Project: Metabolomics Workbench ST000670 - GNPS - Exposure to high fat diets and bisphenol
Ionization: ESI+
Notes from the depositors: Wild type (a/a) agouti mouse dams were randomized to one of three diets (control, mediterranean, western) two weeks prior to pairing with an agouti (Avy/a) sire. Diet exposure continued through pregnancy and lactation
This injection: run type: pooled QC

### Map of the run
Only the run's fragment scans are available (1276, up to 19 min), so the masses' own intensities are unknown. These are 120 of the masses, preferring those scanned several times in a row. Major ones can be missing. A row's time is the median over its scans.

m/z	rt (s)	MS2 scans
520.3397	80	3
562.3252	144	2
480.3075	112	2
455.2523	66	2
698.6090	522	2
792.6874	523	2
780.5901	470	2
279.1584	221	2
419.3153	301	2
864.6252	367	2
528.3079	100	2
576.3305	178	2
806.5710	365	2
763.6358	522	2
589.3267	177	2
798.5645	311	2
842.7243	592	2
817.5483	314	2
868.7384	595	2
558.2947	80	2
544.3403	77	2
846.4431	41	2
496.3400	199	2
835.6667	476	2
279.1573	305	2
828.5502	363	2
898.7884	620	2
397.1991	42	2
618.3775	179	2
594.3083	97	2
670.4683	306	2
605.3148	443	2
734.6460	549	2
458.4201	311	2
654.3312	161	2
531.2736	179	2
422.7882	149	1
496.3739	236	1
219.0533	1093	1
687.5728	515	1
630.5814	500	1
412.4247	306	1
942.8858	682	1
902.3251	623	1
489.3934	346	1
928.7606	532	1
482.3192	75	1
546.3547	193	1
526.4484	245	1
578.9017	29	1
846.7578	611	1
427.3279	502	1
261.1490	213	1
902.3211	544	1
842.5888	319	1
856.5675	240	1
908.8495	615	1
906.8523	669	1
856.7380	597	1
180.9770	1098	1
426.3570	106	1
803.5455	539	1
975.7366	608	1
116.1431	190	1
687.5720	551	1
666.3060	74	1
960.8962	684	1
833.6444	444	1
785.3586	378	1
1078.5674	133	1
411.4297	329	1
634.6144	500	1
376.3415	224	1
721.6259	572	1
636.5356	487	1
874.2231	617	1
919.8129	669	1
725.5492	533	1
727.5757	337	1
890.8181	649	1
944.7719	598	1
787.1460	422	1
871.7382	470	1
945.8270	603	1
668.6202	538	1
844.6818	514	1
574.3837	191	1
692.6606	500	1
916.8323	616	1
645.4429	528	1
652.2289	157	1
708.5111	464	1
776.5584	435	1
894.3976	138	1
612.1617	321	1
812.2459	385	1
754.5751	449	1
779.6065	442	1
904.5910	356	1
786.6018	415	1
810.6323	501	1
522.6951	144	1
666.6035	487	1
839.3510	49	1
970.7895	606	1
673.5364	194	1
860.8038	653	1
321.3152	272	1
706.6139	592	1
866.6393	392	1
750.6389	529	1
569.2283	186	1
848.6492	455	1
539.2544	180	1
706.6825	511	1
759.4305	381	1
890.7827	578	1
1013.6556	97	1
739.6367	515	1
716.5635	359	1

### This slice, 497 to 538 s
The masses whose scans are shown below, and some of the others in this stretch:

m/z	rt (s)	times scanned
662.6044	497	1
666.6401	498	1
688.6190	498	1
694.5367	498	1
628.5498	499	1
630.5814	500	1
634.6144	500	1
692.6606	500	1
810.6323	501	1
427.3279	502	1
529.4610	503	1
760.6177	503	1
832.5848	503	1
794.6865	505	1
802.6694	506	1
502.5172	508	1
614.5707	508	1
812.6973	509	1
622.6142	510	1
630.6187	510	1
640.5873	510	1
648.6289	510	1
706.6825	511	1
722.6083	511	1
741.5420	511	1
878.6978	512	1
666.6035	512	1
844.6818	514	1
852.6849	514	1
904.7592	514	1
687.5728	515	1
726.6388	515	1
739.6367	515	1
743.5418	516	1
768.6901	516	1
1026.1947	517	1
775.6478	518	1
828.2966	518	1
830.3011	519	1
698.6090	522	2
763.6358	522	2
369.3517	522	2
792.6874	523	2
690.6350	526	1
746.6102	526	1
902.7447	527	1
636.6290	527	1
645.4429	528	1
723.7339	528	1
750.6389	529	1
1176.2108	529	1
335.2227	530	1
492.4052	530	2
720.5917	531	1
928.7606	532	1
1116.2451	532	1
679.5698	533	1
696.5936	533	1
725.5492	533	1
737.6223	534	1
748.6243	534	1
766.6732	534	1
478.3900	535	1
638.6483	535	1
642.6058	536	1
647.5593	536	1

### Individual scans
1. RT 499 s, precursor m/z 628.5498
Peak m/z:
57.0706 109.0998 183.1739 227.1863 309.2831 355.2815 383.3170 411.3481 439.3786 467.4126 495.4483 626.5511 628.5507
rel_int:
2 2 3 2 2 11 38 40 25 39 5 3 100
[M+NH4]+ of TG 34:0, C37H70O6 (rule-based lipid annotation).
Peak formulas, by exact mass:
57.0706 C4H9+
183.1739 C12H23O+
383.3170 C23H43O4+
411.3481 C25H47O4+
439.3786 C27H51O4+
467.4126 C29H55O4+
628.5507 C37H74NO6+ precursor

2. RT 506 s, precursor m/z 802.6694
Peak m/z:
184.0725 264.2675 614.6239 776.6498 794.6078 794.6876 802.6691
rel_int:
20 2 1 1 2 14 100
[M+H]+ of PC O-38:1, C46H92NO7P (rule-based lipid annotation).
Peak formulas, by exact mass:
184.0725 C5H15NO4P+
264.2675 C18H34N+
614.6239 C42H80NO+
776.6498 C44H91NO7P+ loss of C2H2
802.6691 C46H93NO7P+ precursor

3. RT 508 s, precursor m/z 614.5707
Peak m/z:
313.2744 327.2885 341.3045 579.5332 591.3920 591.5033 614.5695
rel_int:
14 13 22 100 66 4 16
[M+NH4]+ of DG 34:0, C37H72O5 (rule-based lipid annotation).
Peak formulas, by exact mass:
313.2744 C19H37O3+
327.2885 C20H39O3+
341.3045 C21H41O3+
579.5332 C37H71O4+ loss of H2O + NH3
614.5695 C37H76NO5+ precursor

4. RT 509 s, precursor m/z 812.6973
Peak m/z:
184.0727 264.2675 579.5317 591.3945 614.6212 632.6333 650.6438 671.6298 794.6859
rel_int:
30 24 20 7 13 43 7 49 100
Ion C48H94NO8+, likely [M+H]+ of C48H93NO8; structure open. (p = 0.97). Likely class: Sphingolipids.
Peak formulas, by exact mass:
264.2675 C18H34N+
579.5317 C37H71O4+
614.6212 C42H80NO+
632.6333 C42H82NO2+
650.6438 C42H84NO3+
671.6298 C45H83O3+
794.6859 C48H92NO7+ loss of H2O

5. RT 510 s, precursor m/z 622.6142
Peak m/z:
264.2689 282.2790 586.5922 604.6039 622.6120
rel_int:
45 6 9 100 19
Level 3: Cer 18:1;O2/22:0 | C40H79NO3 | [M+H]+.
Peak formulas, by exact mass:
264.2689 C18H34N+
282.2790 C18H36NO+
586.5922 C40H76NO+ loss of 2 H2O
604.6039 C40H78NO2+ loss of H2O
622.6120 C40H80NO3+ precursor

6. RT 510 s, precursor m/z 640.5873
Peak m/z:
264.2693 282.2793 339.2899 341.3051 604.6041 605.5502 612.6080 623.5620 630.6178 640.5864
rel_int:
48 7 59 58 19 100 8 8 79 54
The ion is C39H78NO5+. (p = 1.00). Likely class: Glycerolipids.
Peak formulas, by exact mass:
264.2693 C18H34N+
282.2793 C18H36NO+
339.2899 C21H39O3+
341.3051 C21H41O3+
605.5502 C39H73O4+ loss of H2O + NH3
623.5620 C39H75O5+ loss of NH3
640.5864 C39H78NO5+ precursor

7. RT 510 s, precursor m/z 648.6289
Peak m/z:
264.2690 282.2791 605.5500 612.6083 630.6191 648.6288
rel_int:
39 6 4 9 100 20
ceramide; Cer 18:1;O2/24:1; C42H81NO3; [M+H]+. Double-bond positions are not determined.
Peak formulas, by exact mass:
264.2690 C18H34N+
282.2791 C18H36NO+
612.6083 C42H78NO+ loss of 2 H2O
630.6191 C42H80NO2+ loss of H2O
648.6288 C42H82NO3+ precursor

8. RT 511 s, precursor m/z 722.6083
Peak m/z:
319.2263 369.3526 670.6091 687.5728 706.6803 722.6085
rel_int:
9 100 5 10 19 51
Lipid CE 20:4;O2 (C47H76O4, [M+NH4]+); chains and positions are not fixed. (p = 0.92).
Peak formulas, by exact mass:
319.2263 C20H31O3+
369.3526 C27H45+
687.5728 C47H75O3+ loss of H2O + NH3
722.6085 C47H80NO4+ precursor

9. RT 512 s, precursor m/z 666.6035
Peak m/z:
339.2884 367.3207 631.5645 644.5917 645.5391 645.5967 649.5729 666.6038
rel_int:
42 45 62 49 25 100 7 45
DG 18:1_20:1, C41H76O5, [M+NH4]+; diacylglycerol by its class-specific fragments. Chain lengths come from the fragments; sn-positions and double-bond positions are open.
Peak formulas, by exact mass:
339.2884 C21H39O3+
367.3207 C23H43O3+
631.5645 C41H75O4+ loss of H2O + NH3
649.5729 C41H77O5+ loss of NH3
666.6038 C41H80NO5+ precursor

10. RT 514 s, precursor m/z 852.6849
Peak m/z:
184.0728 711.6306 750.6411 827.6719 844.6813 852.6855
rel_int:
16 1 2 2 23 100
Lipid: PC O-42:4 (C50H94NO7P, [M+H]+).
Peak formulas, by exact mass:
184.0728 C5H15NO4P+
711.6306 C47H83O4+
852.6855 C50H95NO7P+ precursor

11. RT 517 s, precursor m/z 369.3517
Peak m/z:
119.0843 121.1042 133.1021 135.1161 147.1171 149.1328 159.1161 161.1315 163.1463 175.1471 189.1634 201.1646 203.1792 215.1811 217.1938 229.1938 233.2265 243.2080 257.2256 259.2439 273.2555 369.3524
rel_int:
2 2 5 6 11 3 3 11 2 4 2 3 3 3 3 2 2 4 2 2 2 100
The ion is C27H45+. (p = 1.00). Likely class: Steroids and steroid derivatives. May be an in-source fragment.
Peak formulas, by exact mass:
133.1021 C10H13+
135.1161 C10H15+
147.1171 C11H15+
149.1328 C11H17+
159.1161 C12H15+
161.1315 C12H17+
175.1471 C13H19+
189.1634 C14H21+
201.1646 C15H21+
203.1792 C15H23+
215.1811 C16H23+
217.1938 C16H25+
229.1938 C17H25+
233.2265 C17H29+
257.2256 C19H29+
259.2439 C19H31+
369.3524 C27H45+ precursor

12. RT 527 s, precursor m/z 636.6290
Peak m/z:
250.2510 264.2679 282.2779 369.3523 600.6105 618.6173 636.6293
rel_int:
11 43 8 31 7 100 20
Lipid: Cer 18:1;O2/23:0 (C41H81NO3, [M+H]+). Double-bond positions are not determined.
Peak formulas, by exact mass:
264.2679 C18H34N+
282.2779 C18H36NO+
600.6105 C41H78NO+ loss of 2 H2O
618.6173 C41H80NO2+ loss of H2O
636.6293 C41H82NO3+ precursor

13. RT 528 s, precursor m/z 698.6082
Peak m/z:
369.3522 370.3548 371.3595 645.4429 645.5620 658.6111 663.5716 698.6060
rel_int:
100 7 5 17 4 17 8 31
Ion C45H80NO4+, likely [M+NH4]+ of C45H76O4; structure open. (p = 0.94).
Peak formulas, by exact mass:
369.3522 C27H45+
645.5620 C45H73O2+ loss of 2 H2O + NH3
663.5716 C45H75O3+ loss of H2O + NH3
698.6060 C45H80NO4+ precursor

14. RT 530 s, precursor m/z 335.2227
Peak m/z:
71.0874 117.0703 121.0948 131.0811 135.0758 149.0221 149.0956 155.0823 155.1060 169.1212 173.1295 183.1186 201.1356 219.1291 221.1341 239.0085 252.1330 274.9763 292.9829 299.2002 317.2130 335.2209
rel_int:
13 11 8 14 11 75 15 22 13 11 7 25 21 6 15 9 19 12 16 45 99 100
Ion C20H31O4+, likely [M+H]+ of C20H30O4; structure open.

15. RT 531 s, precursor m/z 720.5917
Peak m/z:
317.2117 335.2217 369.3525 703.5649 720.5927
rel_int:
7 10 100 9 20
[M+NH4]+ of C47H74O4; best candidate, uncertain: CCCCCC(O)C=CC1C(=O)C=CC1CC=CCCCC(=O)OC1CCC2(C)C(=CCC3C2CCC2(C)C(C(C)CCCC(C)C)CCC32)C1. (p = 0.62). Likely class: Steroids and steroid derivatives.
Chance of each structure for C47H74O4 [M+NH4]+:
CCCCCC(O)C=CC1C(=O)C=CC1CC=CCCCC(=O)OC1CCC2(C)C(=CCC3C2CCC2(C)C(C(C)CCCC(C)C)CCC32)C1, p=62%
not listed, p=38%
Peak formulas, by exact mass:
317.2117 C20H29O3+
335.2217 C20H31O4+
369.3525 C27H45+
703.5649 C47H75O4+ loss of NH3
720.5927 C47H78NO4+ precursor

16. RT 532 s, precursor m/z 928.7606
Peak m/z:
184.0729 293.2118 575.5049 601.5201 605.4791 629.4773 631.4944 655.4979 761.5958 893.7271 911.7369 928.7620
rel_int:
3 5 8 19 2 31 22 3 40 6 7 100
Ion C57H102NO8+, likely [M+NH4]+ of C57H98O8; structure open. (p = 0.89).
Peak formulas, by exact mass:
293.2118 C18H29O3+
575.5049 C37H67O4+
601.5201 C39H69O4+
605.4791 C37H65O6+
629.4773 C39H65O6+
631.4944 C39H67O6+
655.4979 C41H67O6+
761.5958 C46H81O8+
893.7271 C57H97O7+ loss of H2O + NH3
911.7369 C57H99O8+ loss of NH3
928.7620 C57H102NO8+ precursor

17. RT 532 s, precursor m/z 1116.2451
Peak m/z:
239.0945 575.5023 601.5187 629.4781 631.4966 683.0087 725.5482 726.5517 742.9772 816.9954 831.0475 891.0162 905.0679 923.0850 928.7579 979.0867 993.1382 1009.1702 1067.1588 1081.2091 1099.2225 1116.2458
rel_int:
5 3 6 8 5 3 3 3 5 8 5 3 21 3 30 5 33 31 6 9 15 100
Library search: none. Formula: undetermined. Precursor loses NH3 to 1099.2225, H2O + NH3 to 1081.2091.

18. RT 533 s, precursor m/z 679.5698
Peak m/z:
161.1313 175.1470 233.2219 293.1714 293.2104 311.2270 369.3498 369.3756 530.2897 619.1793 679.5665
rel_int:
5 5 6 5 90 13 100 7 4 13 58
The ion is C45H75O4+. (p = 0.98). Likely class: Steroids and steroid derivatives.
Peak formulas, by exact mass:
175.1470 C13H19+
293.2104 C18H29O3+
369.3498 C27H45+
369.3756 C24H49O2+
679.5665 C45H75O4+ precursor

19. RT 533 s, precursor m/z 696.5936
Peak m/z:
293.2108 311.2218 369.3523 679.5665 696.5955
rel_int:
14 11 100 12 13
Ion C45H78NO4+, likely [M+NH4]+ of C45H74O4; structure open. (p = 0.99). Likely class: Steroids and steroid derivatives.
Peak formulas, by exact mass:
293.2108 C18H29O3+
311.2218 C18H31O4+
369.3523 C27H45+
679.5665 C45H75O4+ loss of NH3
696.5955 C45H78NO4+ precursor

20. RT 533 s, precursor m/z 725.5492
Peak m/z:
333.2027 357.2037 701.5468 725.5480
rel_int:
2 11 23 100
Elutes with scan 15, and together they fit one molecule, C47H74O4, as [M+NH4]+ there and [M+Na]+ here. That would make the ion C47H74NaO4+.

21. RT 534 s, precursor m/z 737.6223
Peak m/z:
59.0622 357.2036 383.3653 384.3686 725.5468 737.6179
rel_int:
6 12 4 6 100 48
Ion formula probably C47H81N2O4+. This ion alone may not settle the call. Some main peaks are unassigned, so the spectrum may be mixed.

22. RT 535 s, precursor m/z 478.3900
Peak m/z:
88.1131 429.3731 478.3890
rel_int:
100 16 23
Ion formula probably C29H52NO4+. (p = 0.59).
Peak formulas, by exact mass:
88.1131 C5H14N+
478.3890 C29H52NO4+ precursor

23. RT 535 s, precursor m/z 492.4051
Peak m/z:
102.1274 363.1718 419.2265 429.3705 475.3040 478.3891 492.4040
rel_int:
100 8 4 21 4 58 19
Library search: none. Candidate ion formulas, none certain: C30H54NO4+ 0.74. Top candidate: [M+H]+ of C30H53NO4. Under C30H54NO4+: fragment formulas: 478.3891 C29H52NO4+, 429.3705 C29H49O2+, 102.1274 C6H16N+.

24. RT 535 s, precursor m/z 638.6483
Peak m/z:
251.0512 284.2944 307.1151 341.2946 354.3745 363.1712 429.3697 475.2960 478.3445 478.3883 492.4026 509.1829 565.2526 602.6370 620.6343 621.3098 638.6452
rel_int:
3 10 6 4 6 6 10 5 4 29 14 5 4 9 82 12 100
Probably Cer 41:0;O2, C41H83NO3, as [M+H]+. (p = 0.77).
Peak formulas, by exact mass:
284.2944 C18H38NO+
354.3745 C23H48NO+
620.6343 C41H82NO2+ loss of H2O
638.6452 C41H84NO3+ precursor

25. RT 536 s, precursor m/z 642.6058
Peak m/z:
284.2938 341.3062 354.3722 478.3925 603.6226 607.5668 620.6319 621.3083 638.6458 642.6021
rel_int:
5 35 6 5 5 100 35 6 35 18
[M+NH4]+ of DG 18:0_18:0, C39H76O5 (rule-based lipid annotation).
Peak formulas, by exact mass:
284.2938 C18H38NO+
341.3062 C21H41O3+
354.3722 C23H48NO+
607.5668 C39H75O4+ loss of H2O + NH3
642.6021 C39H80NO5+ precursor

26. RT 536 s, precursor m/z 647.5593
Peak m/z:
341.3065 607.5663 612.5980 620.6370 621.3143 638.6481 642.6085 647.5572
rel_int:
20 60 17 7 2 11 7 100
Elutes with scan 25, and together they fit one molecule, C39H76O5, as [M+NH4]+ there and [M+Na]+ here. So this ion is probably C39H76NaO5+.
Peak formulas, by exact mass:
341.3065 C21H41O3+
647.5572 C39H76NaO5+ precursor

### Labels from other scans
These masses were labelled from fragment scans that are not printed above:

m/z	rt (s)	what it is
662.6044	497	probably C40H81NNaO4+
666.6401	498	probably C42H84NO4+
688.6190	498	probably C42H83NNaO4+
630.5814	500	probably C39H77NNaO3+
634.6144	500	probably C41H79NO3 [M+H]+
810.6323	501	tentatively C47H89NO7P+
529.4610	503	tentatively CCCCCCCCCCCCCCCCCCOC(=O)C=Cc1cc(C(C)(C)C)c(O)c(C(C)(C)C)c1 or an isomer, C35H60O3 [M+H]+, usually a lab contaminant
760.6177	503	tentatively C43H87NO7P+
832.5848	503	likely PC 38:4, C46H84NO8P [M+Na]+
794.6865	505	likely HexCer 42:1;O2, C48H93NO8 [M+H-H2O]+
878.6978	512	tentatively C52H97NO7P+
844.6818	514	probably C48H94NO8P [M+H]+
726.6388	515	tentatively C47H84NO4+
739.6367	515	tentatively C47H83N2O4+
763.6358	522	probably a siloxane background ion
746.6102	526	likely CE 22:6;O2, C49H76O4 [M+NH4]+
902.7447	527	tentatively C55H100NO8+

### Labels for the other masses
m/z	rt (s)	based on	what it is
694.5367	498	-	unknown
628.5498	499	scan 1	TG 34:0, C37H70O6 [M+NH4]+
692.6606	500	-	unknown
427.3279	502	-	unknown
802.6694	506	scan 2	PC O-38:1, C46H92NO7P [M+H]+
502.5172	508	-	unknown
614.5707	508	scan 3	DG 34:0, C37H72O5 [M+NH4]+
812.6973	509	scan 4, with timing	probably [M+H]+ of the molecule that gives 794.6865 (likely HexCer 42:1;O2)
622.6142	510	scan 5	Cer 18:1;O2/22:0, C40H79NO3 [M+H]+
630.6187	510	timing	probably [M+H-H2O]+ of the molecule that gives 648.6289 (Cer 18:1;O2/24:1)
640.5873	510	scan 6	C39H78NO5+
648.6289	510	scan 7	Cer 18:1;O2/24:1, C42H81NO3 [M+H]+
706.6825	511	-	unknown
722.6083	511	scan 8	CE 20:4;O2, C47H76O4 [M+NH4]+
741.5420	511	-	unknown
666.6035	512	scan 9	DG 18:1_20:1, C41H76O5 [M+NH4]+
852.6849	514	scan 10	PC O-42:4, C50H94NO7P [M+H]+
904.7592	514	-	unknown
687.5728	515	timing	probably [M+H-H2O]+ of the molecule that gives 722.6083 (CE 20:4;O2)
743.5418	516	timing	probably [M+K]+ of the molecule that gives 722.6083 (CE 20:4;O2)
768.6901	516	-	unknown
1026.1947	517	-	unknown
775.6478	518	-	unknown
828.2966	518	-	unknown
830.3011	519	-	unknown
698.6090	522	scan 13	probably C45H76O4 [M+NH4]+
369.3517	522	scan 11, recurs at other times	C27H45+ (perhaps background, or a peak's tail)
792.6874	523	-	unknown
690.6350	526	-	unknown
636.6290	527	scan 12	Cer 18:1;O2/23:0, C41H81NO3 [M+H]+
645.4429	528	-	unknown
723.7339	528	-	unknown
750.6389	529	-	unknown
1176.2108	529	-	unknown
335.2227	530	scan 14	probably C20H30O4 [M+H]+
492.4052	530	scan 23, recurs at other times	unknown (perhaps background, or a peak's tail)
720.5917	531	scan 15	tentatively CCCCCC(O)C=CC1C(=O)C=CC1CC=CCCCC(=O)OC1CCC2(C)C(=CCC3C2CCC2(C)C(C(C)CCCC(C)C)CCC32)C1, C47H74O4 [M+NH4]+
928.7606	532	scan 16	probably C57H98O8 [M+NH4]+
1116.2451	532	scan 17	unknown
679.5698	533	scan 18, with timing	probably [M+H]+ of the molecule that gives 696.5936 (C45H74O4)
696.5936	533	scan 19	probably C45H74O4 [M+NH4]+
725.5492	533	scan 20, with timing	probably [M+Na]+ of the molecule that gives 720.5917 (C47H74O4)
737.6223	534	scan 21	tentatively C47H81N2O4+ (the spectrum may be mixed)
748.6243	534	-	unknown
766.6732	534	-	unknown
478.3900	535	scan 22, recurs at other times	tentatively C29H52NO4+ (perhaps background, or a peak's tail)
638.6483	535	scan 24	likely Cer 41:0;O2, C41H83NO3 [M+H]+
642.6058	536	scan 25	DG 18:0_18:0, C39H76O5 [M+NH4]+
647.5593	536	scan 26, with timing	probably [M+Na]+ of the molecule that gives 642.6058 (DG 18:0_18:0)

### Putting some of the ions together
- At 505 s, 2 masses probably come from one molecule, likely HexCer 42:1;O2 (C48H93NO8): 794.6865 [M+H-H2O]+ and 812.6973 [M+H]+.
- At 510 s, 2 masses probably come from one molecule, Cer 18:1;O2/24:1 (C42H81NO3): 648.6289 [M+H]+ and 630.6187 [M+H-H2O]+.
- At 511 s, 3 masses probably come from one molecule, CE 20:4;O2 (C47H76O4): 722.6083 [M+NH4]+, 743.5418 [M+K]+ and 687.5728 [M+H-H2O]+.
- At 531 s, 2 masses probably come from one molecule, tentatively CCCCCC(O)C=CC1C(=O)C=CC1CC=CCCCC(=O)OC1CCC2(C)C(=CCC3C2CCC2(C)C(C(C)CCCC(C)C)CCC32)C1 (C47H74O4): 720.5917 [M+NH4]+ and 725.5492 [M+Na]+.
- At 533 s, 2 masses probably come from one molecule, C45H74O4: 696.5936 [M+NH4]+ and 679.5698 [M+H]+.
- At 536 s, 2 masses probably come from one molecule, DG 18:0_18:0 (C39H76O5): 642.6058 [M+NH4]+ and 647.5593 [M+Na]+.